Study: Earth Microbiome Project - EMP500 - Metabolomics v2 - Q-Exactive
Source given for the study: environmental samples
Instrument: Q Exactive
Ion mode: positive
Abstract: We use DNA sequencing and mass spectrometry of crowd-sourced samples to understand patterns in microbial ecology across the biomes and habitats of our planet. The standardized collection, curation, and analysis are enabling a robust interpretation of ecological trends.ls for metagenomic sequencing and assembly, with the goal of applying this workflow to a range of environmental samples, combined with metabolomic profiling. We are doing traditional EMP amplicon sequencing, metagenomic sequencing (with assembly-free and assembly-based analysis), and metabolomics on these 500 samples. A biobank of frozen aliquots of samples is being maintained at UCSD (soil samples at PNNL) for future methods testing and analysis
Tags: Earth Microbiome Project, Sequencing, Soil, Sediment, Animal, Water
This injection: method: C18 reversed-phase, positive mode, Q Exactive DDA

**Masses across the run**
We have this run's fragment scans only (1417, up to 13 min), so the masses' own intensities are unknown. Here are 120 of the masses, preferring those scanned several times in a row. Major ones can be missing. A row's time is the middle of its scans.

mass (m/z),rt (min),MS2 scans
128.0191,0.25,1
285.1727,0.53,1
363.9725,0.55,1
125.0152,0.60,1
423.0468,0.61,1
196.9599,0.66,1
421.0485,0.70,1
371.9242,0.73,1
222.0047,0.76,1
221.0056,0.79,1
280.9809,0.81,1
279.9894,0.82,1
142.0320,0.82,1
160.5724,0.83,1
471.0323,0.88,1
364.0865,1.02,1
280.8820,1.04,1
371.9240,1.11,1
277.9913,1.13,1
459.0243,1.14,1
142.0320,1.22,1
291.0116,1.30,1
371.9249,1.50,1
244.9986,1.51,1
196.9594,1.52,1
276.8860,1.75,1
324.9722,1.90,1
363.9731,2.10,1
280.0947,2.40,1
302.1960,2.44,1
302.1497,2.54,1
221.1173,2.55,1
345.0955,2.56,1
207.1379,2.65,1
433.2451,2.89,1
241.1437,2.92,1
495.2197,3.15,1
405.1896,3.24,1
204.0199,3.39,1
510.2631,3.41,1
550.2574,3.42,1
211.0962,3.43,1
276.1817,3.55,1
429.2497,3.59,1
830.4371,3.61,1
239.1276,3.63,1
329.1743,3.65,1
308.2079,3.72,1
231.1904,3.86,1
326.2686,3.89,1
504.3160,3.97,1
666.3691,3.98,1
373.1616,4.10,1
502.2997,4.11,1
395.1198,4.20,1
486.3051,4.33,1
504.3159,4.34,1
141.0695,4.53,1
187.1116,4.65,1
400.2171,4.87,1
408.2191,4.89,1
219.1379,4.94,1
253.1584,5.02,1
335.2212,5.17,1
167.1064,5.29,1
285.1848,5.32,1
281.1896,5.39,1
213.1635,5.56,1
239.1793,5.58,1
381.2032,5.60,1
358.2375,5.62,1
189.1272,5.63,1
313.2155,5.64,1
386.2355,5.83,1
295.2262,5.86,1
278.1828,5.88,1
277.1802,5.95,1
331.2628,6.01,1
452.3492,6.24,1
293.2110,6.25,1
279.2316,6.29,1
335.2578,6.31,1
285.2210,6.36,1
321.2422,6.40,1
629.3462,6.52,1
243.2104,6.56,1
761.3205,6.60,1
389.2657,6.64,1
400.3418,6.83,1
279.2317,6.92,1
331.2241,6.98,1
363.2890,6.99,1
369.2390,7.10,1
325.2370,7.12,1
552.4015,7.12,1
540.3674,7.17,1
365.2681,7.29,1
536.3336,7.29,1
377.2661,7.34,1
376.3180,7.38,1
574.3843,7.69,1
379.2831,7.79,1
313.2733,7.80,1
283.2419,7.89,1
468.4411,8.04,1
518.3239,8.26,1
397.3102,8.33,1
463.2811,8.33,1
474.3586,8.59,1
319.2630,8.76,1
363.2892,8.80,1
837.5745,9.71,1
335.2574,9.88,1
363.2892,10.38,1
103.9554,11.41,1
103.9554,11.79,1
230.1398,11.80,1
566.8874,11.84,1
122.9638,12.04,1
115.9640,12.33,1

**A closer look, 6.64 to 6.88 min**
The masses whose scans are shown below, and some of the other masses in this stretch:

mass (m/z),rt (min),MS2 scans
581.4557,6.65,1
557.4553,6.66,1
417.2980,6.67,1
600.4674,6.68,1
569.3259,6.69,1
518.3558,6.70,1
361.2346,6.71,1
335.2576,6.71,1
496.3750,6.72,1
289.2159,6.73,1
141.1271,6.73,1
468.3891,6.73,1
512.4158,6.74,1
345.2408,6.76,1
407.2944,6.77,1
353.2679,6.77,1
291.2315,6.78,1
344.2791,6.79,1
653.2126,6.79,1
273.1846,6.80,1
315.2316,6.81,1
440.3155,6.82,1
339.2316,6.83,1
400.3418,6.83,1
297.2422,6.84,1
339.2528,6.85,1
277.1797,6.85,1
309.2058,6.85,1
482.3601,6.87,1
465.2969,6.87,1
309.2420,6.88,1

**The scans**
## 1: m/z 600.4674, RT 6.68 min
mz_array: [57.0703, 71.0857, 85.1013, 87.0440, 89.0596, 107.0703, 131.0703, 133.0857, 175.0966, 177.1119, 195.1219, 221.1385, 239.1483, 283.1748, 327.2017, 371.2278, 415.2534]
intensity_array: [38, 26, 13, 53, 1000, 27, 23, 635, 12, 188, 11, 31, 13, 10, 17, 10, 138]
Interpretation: Likely Polidocanol, CCCCCCCCCCCCOCCOCCOCCOCCOCCOCCOCCOCCOCCO or a close isomer (C30H62O10, [M+NH4]+).
Assigned peaks: 415.2534: C18H39O10+ | 177.1119: C8H17O4+ | 133.0857: C6H13O3+ | 89.0596: C4H9O2+ | 87.0440: C4H7O2+

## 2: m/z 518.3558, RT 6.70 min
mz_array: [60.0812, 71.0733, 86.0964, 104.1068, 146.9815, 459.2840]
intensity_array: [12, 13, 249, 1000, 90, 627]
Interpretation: Probably LPC O-17:0, C25H54NO6P, as [M+Na]+.
Assigned peaks: 459.2840: C22H45NaO6P+ (C3H9N lost) | 146.9815: C2H5NaO4P+ | 104.1068: C5H14NO+ | 86.0964: C5H12N+

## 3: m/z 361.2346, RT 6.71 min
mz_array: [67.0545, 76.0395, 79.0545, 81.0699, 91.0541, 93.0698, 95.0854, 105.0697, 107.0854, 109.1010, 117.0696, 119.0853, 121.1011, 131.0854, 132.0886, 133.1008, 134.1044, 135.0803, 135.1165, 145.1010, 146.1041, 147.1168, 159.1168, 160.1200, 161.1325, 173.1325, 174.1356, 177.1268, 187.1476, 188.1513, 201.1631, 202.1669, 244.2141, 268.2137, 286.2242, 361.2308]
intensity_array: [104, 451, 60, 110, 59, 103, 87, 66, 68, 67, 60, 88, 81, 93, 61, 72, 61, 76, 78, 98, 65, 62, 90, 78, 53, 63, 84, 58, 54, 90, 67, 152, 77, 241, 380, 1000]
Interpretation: By mass alone: 161.1325 C12H17+, 159.1168 C12H15+, 147.1168 C11H15+, 145.1010 C11H13+, 135.1165 C10H15+, 135.0803 C9H11O+, 133.1008 C10H13+, 131.0854 C10H11+, 121.1011 C9H13+, 119.0853 C9H11+, 117.0696 C9H9+, 109.1010 C8H13+, 107.0854 C8H11+, 105.0697 C8H9+, 95.0854 C7H11+, 93.0698 C7H9+, 91.0541 C7H7+, 81.0699 C6H9+, 79.0545 C6H7+, 76.0395 C2H6NO2+, 67.0545 C5H7+.

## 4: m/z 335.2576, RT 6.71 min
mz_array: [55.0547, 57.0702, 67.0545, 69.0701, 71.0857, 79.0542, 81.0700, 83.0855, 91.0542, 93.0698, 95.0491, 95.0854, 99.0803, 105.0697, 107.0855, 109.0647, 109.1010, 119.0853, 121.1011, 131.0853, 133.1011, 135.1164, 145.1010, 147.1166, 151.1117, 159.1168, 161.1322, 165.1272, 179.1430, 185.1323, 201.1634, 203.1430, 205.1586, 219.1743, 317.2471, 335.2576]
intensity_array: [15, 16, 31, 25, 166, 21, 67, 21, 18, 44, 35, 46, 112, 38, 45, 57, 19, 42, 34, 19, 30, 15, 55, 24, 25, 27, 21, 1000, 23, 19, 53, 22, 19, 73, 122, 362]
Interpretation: The ion is C21H35O3+.
Assigned peaks: 335.2576: C21H35O3+ precursor | 317.2471: C21H33O2+ (H2O lost) | 219.1743: C15H23O+ | 201.1634: C15H21+ | 165.1272: C11H17O+ | 145.1010: C11H13+ | 119.0853: C9H11+ | 109.0647: C7H9O+ | 107.0855: C8H11+ | 99.0803: C6H11O+ | 95.0854: C7H11+ | 93.0698: C7H9+ | 81.0700: C6H9+ | 71.0857: C5H11+

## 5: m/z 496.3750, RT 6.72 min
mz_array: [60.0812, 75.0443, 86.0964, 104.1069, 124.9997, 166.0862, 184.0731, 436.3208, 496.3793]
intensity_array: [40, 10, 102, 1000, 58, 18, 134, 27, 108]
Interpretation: Appears at about the same time as scan 2, and the two masses fit one molecule, C25H54NO6P, as [M+Na]+ there and [M+H]+ here. Probably LPC O-17:0, C25H54NO6P, as [M+H]+.
Assigned peaks: 496.3793: C25H55NO6P+ precursor | 184.0731: C5H15NO4P+ | 124.9997: C2H6O4P+ | 104.1069: C5H14NO+ | 86.0964: C5H12N+

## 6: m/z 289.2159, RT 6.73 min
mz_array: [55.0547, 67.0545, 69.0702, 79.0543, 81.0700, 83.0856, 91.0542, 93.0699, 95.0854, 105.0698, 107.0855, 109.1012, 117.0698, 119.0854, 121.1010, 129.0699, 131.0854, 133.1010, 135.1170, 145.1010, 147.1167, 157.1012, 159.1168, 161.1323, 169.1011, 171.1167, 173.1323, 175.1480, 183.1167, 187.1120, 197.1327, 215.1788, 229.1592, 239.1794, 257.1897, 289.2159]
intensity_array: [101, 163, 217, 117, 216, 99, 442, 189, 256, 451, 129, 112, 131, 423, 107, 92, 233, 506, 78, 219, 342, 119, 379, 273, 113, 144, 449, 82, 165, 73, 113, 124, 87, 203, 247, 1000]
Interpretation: The ion is C19H29O2+.
Assigned peaks: 289.2159: C19H29O2+ precursor | 257.1897: C18H25O+ (CH4O lost) | 239.1794: C18H23+ | 229.1592: C16H21O+ (C3H8O lost) | 215.1788: C16H23+ (C3H6O2 lost) | 187.1120: C13H15O+ | 175.1480: C13H19+ | 173.1323: C13H17+ | 171.1167: C13H15+ | 161.1323: C12H17+ | 159.1168: C12H15+ | 157.1012: C12H13+ | 147.1167: C11H15+ | 145.1010: C11H13+ | 135.1170: C10H15+ | 133.1010: C10H13+ | 131.0854: C10H11+ | 129.0699: C10H9+ | 121.1010: C9H13+ | 119.0854: C9H11+ | 117.0698: C9H9+ | 109.1012: C8H13+ | 107.0855: C8H11+ | 105.0698: C8H9+ | 95.0854: C7H11+ | 93.0699: C7H9+ | 91.0542: C7H7+ | 83.0856: C6H11+ | 81.0700: C6H9+ | 79.0543: C6H7+ | 69.0702: C5H9+ | 67.0545: C5H7+ | 55.0547: C4H7+

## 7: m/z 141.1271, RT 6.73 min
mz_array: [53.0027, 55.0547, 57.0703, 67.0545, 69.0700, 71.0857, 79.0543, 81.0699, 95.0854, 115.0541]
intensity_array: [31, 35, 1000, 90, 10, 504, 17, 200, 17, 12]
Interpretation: The ion is C9H17O+.
Assigned peaks: 81.0699: C6H9+ (C3H8O lost) | 71.0857: C5H11+ (C4H6O lost) | 67.0545: C5H7+ (C4H10O lost) | 57.0703: C4H9+ (C5H8O lost)

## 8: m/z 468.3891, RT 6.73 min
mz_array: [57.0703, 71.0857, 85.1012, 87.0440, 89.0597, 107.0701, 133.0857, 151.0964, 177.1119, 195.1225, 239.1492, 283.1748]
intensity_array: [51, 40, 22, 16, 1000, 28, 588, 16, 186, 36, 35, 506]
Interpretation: C24H54NO7+; most likely C24H50O7 as [M+NH4]+. No structure assigned. Likely class: Organooxygen compounds.
Ranked candidates for C24H50O7 [M+NH4]+: Hexaethylene glycol monododecyl ether, CCCCCCCCCCCCOCCOCCOCCOCCOCCOCCO: 0.38 | CCCCCCCCCCC(C)OCCOCCOCCOCCOCCOCCO (in silico): 0.05 | none of these: 0.57
Assigned peaks: 283.1748: C12H27O7+ | 71.0857: C5H11+ | 57.0703: C4H9+

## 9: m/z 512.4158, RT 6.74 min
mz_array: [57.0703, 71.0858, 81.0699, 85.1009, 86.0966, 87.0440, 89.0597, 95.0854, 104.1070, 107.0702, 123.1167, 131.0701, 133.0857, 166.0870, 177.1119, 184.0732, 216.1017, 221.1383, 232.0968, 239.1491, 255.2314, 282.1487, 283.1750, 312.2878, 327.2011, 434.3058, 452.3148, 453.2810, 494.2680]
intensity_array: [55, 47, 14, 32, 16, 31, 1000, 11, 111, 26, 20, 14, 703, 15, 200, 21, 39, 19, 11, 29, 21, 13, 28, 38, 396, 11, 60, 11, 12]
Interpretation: C26H58NO8+; most likely C26H54O8 as [M+NH4]+. No structure assigned. Likely class: Organooxygen compounds.
Assigned peaks: 327.2011: C14H31O8+ | 177.1119: C8H17O4+ | 133.0857: C6H13O3+ | 89.0597: C4H9O2+ | 71.0858: C5H11+ | 57.0703: C4H9+

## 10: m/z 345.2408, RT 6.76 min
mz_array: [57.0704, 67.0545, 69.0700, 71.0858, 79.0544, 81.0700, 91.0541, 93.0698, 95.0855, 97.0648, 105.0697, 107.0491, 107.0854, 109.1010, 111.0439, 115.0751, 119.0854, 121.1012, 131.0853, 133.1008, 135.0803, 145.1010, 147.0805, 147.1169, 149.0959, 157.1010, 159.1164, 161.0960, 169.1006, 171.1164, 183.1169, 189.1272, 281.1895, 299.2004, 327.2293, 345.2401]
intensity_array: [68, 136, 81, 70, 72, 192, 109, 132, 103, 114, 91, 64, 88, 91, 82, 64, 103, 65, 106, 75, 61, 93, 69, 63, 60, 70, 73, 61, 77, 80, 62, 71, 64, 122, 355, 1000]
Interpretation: The ion is C22H33O3+.
Ranked candidates for C22H34O4 [M+H-H2O]+: 16,16-dimethyl Prostaglandin A2, CCCCC(C)(C)C(O)C=CC1C=CC(=O)C1CC=CCCCC(=O)O: 0.07 | O=C(O)CCCCCCC1C(=O)C=CC1C=CC(O)CC1CCCCC1: 0.06 | CCCCCC(O)C=CC1C=CC(=O)C1CC=CCCCCCC(=O)O: 0.04 | none of these: 0.83
Assigned peaks: 345.2401: C22H33O3+ precursor | 299.2004: C20H27O2+ (C2H6O lost) | 281.1895: C20H25O+ | 189.1272: C13H17O+ | 183.1169: C14H15+ | 171.1164: C13H15+ | 169.1006: C13H13+ | 161.0960: C11H13O+ | 159.1164: C12H15+ | 157.1010: C12H13+ | 149.0959: C10H13O+ | 147.1169: C11H15+ | 147.0805: C10H11O+ | 145.1010: C11H13+ | 135.0803: C9H11O+ | 133.1008: C10H13+ | 131.0853: C10H11+ | 121.1012: C9H13+ | 119.0854: C9H11+ | 115.0751: C6H11O2+ | 111.0439: C6H7O2+ | 109.1010: C8H13+ | 107.0854: C8H11+ | 107.0491: C7H7O+ | 105.0697: C8H9+ | 97.0648: C6H9O+ | 95.0855: C7H11+ | 93.0698: C7H9+ | 91.0541: C7H7+ | 81.0700: C6H9+ | 79.0544: C6H7+ | 71.0858: C5H11+ | 69.0700: C5H9+ | 67.0545: C5H7+ | 57.0704: C4H9+

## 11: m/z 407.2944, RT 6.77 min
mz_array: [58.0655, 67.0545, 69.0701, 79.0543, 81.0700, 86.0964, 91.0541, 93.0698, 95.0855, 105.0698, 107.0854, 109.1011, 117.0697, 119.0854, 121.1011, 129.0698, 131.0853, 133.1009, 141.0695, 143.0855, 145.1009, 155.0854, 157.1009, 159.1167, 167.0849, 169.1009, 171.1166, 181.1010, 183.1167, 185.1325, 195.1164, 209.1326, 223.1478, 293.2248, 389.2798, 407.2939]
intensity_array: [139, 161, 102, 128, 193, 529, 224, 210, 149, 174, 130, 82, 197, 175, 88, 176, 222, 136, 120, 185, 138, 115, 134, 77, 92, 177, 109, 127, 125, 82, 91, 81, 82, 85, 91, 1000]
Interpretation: Ranked ion formulas (unconfirmed): C20H43N2O4S+, score 0.54. The first would be C20H42N2O4S as [M+H]+. Assuming C20H43N2O4S+: assigned product ions: 293.2248 C14H33N2O2S+, 185.1325 C14H17+, 183.1167 C14H15+, 171.1166 C13H15+, 169.1009 C13H13+, 159.1167 C12H15+, 157.1009 C12H13+, 155.0854 C12H11+, 145.1009 C11H13+, 143.0855 C11H11+, 141.0695 C11H9+, 133.1009 C10H13+, 131.0853 C10H11+, 129.0698 C10H9+, 121.1011 C9H13+, 119.0854 C9H11+, 117.0697 C9H9+, 109.1011 C8H13+, 107.0854 C8H11+, 105.0698 C8H9+, 95.0855 C7H11+, 93.0698 C7H9+, 91.0541 C7H7+, 86.0964 C5H12N+, 81.0700 C6H9+, 79.0543 C6H7+, 69.0701 C5H9+, 67.0545 C5H7+, 58.0655 C3H8N+.

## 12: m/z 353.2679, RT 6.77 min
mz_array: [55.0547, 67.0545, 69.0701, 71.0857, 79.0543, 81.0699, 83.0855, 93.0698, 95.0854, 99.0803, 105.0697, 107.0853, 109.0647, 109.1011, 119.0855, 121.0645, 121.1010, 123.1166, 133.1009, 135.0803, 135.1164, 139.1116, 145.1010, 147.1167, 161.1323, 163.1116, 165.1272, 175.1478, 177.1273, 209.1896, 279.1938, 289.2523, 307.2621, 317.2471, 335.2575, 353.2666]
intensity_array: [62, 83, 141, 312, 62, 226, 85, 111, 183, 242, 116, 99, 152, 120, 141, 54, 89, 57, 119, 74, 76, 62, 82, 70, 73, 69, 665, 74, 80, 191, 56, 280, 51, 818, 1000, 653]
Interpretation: C21H37O4+; most likely C21H36O4 as [M+H]+. No structure assigned.
Assigned peaks: 353.2666: C21H37O4+ precursor | 335.2575: C21H35O3+ (H2O lost) | 317.2471: C21H33O2+ (2 H2O lost) | 307.2621: C20H35O2+ (CH2O2 lost) | 289.2523: C20H33O+ (CH2O2 + H2O lost) | 209.1896: C14H25O+ | 177.1273: C12H17O+ | 175.1478: C13H19+ | 165.1272: C11H17O+ | 163.1116: C11H15O+ | 161.1323: C12H17+ | 147.1167: C11H15+ | 145.1010: C11H13+ | 139.1116: C9H15O+ | 135.1164: C10H15+ | 135.0803: C9H11O+ | 133.1009: C10H13+ | 123.1166: C9H15+ | 121.1010: C9H13+ | 121.0645: C8H9O+ | 119.0855: C9H11+ | 109.1011: C8H13+ | 109.0647: C7H9O+ | 107.0853: C8H11+ | 105.0697: C8H9+ | 99.0803: C6H11O+ | 95.0854: C7H11+ | 93.0698: C7H9+ | 83.0855: C6H11+ | 81.0699: C6H9+ | 79.0543: C6H7+ | 71.0857: C5H11+ | 69.0701: C5H9+ | 67.0545: C5H7+ | 55.0547: C4H7+

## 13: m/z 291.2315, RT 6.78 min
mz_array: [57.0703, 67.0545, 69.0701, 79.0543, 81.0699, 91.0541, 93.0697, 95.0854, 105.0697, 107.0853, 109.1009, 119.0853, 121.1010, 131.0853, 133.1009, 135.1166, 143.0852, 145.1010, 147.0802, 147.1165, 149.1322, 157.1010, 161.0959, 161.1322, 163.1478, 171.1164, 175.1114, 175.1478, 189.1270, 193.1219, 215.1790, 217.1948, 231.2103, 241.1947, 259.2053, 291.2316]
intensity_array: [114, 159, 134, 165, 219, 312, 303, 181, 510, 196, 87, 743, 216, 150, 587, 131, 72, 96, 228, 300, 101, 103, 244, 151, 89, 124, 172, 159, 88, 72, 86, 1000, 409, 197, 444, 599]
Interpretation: The ion is C19H31O2+.
Assigned peaks: 291.2316: C19H31O2+ precursor | 259.2053: C18H27O+ (CH4O lost) | 241.1947: C18H25+ | 231.2103: C17H27+ (C2H4O2 lost) | 217.1948: C16H25+ (C3H6O2 lost) | 215.1790: C16H23+ (C3H8O2 lost) | 193.1219: C12H17O2+ (C7H14 lost) | 189.1270: C13H17O+ | 175.1478: C13H19+ | 175.1114: C12H15O+ | 163.1478: C12H19+ | 161.1322: C12H17+ | 161.0959: C11H13O+ | 157.1010: C12H13+ | 149.1322: C11H17+ | 147.1165: C11H15+ | 147.0802: C10H11O+ | 145.1010: C11H13+ | 143.0852: C11H11+ | 135.1166: C10H15+ | 133.1009: C10H13+ | 131.0853: C10H11+ | 121.1010: C9H13+ | 119.0853: C9H11+ | 109.1009: C8H13+ | 107.0853: C8H11+ | 105.0697: C8H9+ | 95.0854: C7H11+ | 93.0697: C7H9+ | 91.0541: C7H7+ | 81.0699: C6H9+ | 79.0543: C6H7+ | 69.0701: C5H9+ | 67.0545: C5H7+ | 57.0703: C4H9+

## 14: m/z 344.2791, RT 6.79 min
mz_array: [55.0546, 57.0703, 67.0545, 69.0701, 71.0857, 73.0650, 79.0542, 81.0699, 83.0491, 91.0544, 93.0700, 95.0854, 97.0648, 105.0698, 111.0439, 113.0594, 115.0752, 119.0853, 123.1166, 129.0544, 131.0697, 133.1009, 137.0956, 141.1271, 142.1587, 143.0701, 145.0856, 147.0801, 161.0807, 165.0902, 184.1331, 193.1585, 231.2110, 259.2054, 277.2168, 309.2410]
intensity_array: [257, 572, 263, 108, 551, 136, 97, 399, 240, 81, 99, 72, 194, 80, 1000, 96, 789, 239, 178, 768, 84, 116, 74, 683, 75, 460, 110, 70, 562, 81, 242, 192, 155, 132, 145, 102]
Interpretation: The ion is C19H38NO4+.
Assigned peaks: 277.2168: C18H29O2+ | 259.2054: C18H27O+ | 231.2110: C17H27+ | 184.1331: C10H18NO2+ | 165.0902: C10H13O2+ | 161.0807: C7H13O4+ | 147.0801: C10H11O+ | 145.0856: C7H13O3+ | 143.0701: C7H11O3+ | 141.1271: C9H17O+ | 137.0956: C9H13O+ | 133.1009: C10H13+ | 131.0697: C6H11O3+ | 129.0544: C6H9O3+ | 123.1166: C9H15+ | 119.0853: C9H11+ | 115.0752: C6H11O2+ | 113.0594: C6H9O2+ | 111.0439: C6H7O2+ | 105.0698: C8H9+ | 97.0648: C6H9O+ | 95.0854: C7H11+ | 93.0700: C7H9+ | 91.0544: C7H7+ | 83.0491: C5H7O+ | 81.0699: C6H9+ | 79.0542: C6H7+ | 73.0650: C4H9O+ | 71.0857: C5H11+ | 69.0701: C5H9+ | 67.0545: C5H7+ | 57.0703: C4H9+ | 55.0546: C4H7+

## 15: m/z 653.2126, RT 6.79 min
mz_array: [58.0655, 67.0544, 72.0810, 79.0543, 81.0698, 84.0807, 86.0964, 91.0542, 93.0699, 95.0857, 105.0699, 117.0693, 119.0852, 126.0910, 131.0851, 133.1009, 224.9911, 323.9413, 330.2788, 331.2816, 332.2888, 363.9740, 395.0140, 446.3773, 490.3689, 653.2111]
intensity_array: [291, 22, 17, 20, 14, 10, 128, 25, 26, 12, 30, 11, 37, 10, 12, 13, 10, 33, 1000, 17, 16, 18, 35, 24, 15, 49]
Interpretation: By mass alone: 86.0964 C5H12N+, 58.0655 C3H8N+.

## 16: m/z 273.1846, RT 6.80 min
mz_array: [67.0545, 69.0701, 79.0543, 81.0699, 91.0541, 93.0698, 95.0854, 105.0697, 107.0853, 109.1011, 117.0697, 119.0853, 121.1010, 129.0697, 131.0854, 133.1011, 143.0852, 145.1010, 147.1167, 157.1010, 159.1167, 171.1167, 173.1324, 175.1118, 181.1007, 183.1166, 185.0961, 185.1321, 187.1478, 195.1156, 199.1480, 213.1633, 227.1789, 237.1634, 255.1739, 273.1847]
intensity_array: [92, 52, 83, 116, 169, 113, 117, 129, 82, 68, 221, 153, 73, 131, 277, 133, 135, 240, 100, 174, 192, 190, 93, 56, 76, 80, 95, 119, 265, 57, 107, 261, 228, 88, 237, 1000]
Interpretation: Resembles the [M+H-H2O]+ spectrum of FA 20:5;O (m/z 301.2162); the precursor differs by -C2H4. That gives C18H25O2+. The link is tentative.
Assigned peaks: 273.1847: C18H25O2+ precursor | 255.1739: C18H23O+ (H2O lost) | 237.1634: C18H21+ (2 H2O lost) | 213.1633: C16H21+ (C2H4O2 lost) | 199.1480: C15H19+ (C3H6O2 lost) | 187.1478: C14H19+ (C4H6O2 lost) | 185.1321: C14H17+ (C4H8O2 lost) | 183.1166: C14H15+ (C4H10O2 lost) | 173.1324: C13H17+ | 171.1167: C13H15+ | 159.1167: C12H15+ | 157.1010: C12H13+ | 147.1167: C11H15+ | 145.1010: C11H13+ | 143.0852: C11H11+ | 133.1011: C10H13+ | 131.0854: C10H11+ | 129.0697: C10H9+ | 121.1010: C9H13+ | 119.0853: C9H11+ | 117.0697: C9H9+ | 109.1011: C8H13+ | 107.0853: C8H11+ | 105.0697: C8H9+ | 95.0854: C7H11+ | 93.0698: C7H9+ | 91.0541: C7H7+ | 81.0699: C6H9+ | 79.0543: C6H7+ | 69.0701: C5H9+ | 67.0545: C5H7+

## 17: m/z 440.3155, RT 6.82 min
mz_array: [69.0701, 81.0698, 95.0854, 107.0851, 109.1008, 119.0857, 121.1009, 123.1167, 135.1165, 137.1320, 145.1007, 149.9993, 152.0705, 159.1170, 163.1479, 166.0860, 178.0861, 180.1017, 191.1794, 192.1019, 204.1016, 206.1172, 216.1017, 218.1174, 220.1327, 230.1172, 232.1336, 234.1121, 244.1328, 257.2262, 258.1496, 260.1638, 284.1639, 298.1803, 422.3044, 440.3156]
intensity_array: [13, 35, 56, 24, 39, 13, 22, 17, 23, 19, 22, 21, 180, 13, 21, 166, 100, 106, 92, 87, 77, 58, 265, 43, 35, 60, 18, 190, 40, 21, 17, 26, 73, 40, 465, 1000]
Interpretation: The ion is C28H42NO3+.
Assigned peaks: 440.3156: C28H42NO3+ precursor | 422.3044: C28H40NO2+ (H2O lost) | 298.1803: C19H24NO2+ | 284.1639: C18H22NO2+ | 260.1638: C16H22NO2+ | 257.2262: C19H29+ | 244.1328: C15H18NO2+ | 234.1121: C13H16NO3+ | 230.1172: C14H16NO2+ | 220.1327: C13H18NO2+ | 218.1174: C13H16NO2+ | 216.1017: C13H14NO2+ | 206.1172: C12H16NO2+ | 204.1016: C12H14NO2+ | 192.1019: C11H14NO2+ | 191.1794: C14H23+ | 180.1017: C10H14NO2+ | 178.0861: C10H12NO2+ | 166.0860: C9H12NO2+ | 163.1479: C12H19+ | 152.0705: C8H10NO2+ | 145.1007: C11H13+ | 137.1320: C10H17+ | 135.1165: C10H15+ | 121.1009: C9H13+ | 109.1008: C8H13+ | 107.0851: C8H11+ | 95.0854: C7H11+ | 81.0698: C6H9+

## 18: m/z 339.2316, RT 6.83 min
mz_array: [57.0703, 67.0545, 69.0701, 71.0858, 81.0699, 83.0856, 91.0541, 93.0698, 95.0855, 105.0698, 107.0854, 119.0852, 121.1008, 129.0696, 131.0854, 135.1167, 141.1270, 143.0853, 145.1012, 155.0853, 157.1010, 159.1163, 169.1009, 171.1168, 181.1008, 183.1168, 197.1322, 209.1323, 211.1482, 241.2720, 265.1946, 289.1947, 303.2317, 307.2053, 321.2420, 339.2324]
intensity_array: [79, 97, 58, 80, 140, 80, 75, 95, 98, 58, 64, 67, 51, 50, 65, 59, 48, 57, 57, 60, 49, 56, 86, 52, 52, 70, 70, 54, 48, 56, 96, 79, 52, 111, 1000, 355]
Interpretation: Ion formula probably C23H31O2+. Some main peaks are unassigned, so the spectrum may be mixed.

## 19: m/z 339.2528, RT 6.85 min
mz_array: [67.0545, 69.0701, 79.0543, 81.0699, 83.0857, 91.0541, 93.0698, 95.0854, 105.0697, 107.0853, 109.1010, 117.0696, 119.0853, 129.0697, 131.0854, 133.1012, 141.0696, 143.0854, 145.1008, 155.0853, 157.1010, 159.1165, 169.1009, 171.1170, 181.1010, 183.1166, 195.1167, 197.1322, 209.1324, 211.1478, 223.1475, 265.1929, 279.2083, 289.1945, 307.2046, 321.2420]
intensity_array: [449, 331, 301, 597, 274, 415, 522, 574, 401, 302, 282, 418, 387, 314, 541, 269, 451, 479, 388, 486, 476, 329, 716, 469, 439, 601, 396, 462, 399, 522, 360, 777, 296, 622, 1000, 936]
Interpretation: The ion is C20H35O4+.
Ranked candidates for C20H36O5 [M+H-H2O]+: PGF1alpha (LMFA03010137), CCCCCC(O)C=CC1C(O)CC(O)C1CCCCCCC(=O)O: 0.14 | none of these: 0.86
Assigned peaks: 321.2420: C20H33O3+ (H2O lost) | 223.1475: C17H19+ | 183.1166: C14H15+ | 181.1010: C14H13+ | 171.1170: C13H15+ | 169.1009: C13H13+ | 159.1165: C12H15+ | 157.1010: C12H13+ | 155.0853: C12H11+ | 145.1008: C11H13+ | 143.0854: C11H11+ | 141.0696: C11H9+ | 133.1012: C10H13+ | 131.0854: C10H11+ | 129.0697: C10H9+ | 119.0853: C9H11+ | 117.0696: C9H9+ | 109.1010: C8H13+ | 107.0853: C8H11+ | 105.0697: C8H9+ | 95.0854: C7H11+ | 93.0698: C7H9+ | 91.0541: C7H7+ | 83.0857: C6H11+ | 81.0699: C6H9+ | 79.0543: C6H7+ | 69.0701: C5H9+ | 67.0545: C5H7+

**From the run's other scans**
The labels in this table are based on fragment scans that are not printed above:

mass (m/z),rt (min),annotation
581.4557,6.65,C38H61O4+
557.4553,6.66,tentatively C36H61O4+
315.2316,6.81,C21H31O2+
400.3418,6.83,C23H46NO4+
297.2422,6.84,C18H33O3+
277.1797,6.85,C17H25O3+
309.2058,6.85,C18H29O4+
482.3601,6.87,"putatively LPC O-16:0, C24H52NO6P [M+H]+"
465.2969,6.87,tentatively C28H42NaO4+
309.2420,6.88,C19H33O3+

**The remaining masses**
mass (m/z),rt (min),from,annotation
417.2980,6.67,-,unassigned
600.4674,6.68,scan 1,"likely Polidocanol or an isomer, C30H62O10 [M+NH4]+, usually a lab contaminant"
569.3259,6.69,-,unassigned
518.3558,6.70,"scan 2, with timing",probably [M+Na]+ of the molecule that gives 496.3750 (likely LPC O-17:0)
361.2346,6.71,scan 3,unassigned
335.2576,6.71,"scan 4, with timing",probably [M+H-H2O]+ of the molecule that gives 353.2679 (C21H36O4)
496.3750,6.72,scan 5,"likely LPC O-17:0, C25H54NO6P [M+H]+"
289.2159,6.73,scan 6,C19H29O2+
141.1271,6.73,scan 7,C9H17O+
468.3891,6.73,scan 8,probably C24H50O7 [M+NH4]+
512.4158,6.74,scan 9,probably C26H54O8 [M+NH4]+
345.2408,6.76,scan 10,C22H33O3+
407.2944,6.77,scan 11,unassigned
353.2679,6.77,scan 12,probably C21H36O4 [M+H]+
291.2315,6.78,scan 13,C19H31O2+
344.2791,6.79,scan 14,C19H38NO4+
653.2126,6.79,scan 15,unassigned
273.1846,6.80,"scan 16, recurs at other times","C18H25O2+ (perhaps background, or a peak's tail)"
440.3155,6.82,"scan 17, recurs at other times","C28H42NO3+ (perhaps background, or a peak's tail)"
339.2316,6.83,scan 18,tentatively C23H31O2+ (the spectrum may be mixed)
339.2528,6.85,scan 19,C20H35O4+

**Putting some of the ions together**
- At 6.72 min, 2 masses probably come from one molecule, likely LPC O-17:0 (C25H54NO6P): 496.3750 [M+H]+ and 518.3558 [M+Na]+.
- At 6.77 min, 2 masses probably come from one molecule, C21H36O4: 353.2679 [M+H]+ and 335.2576 [M+H-H2O]+.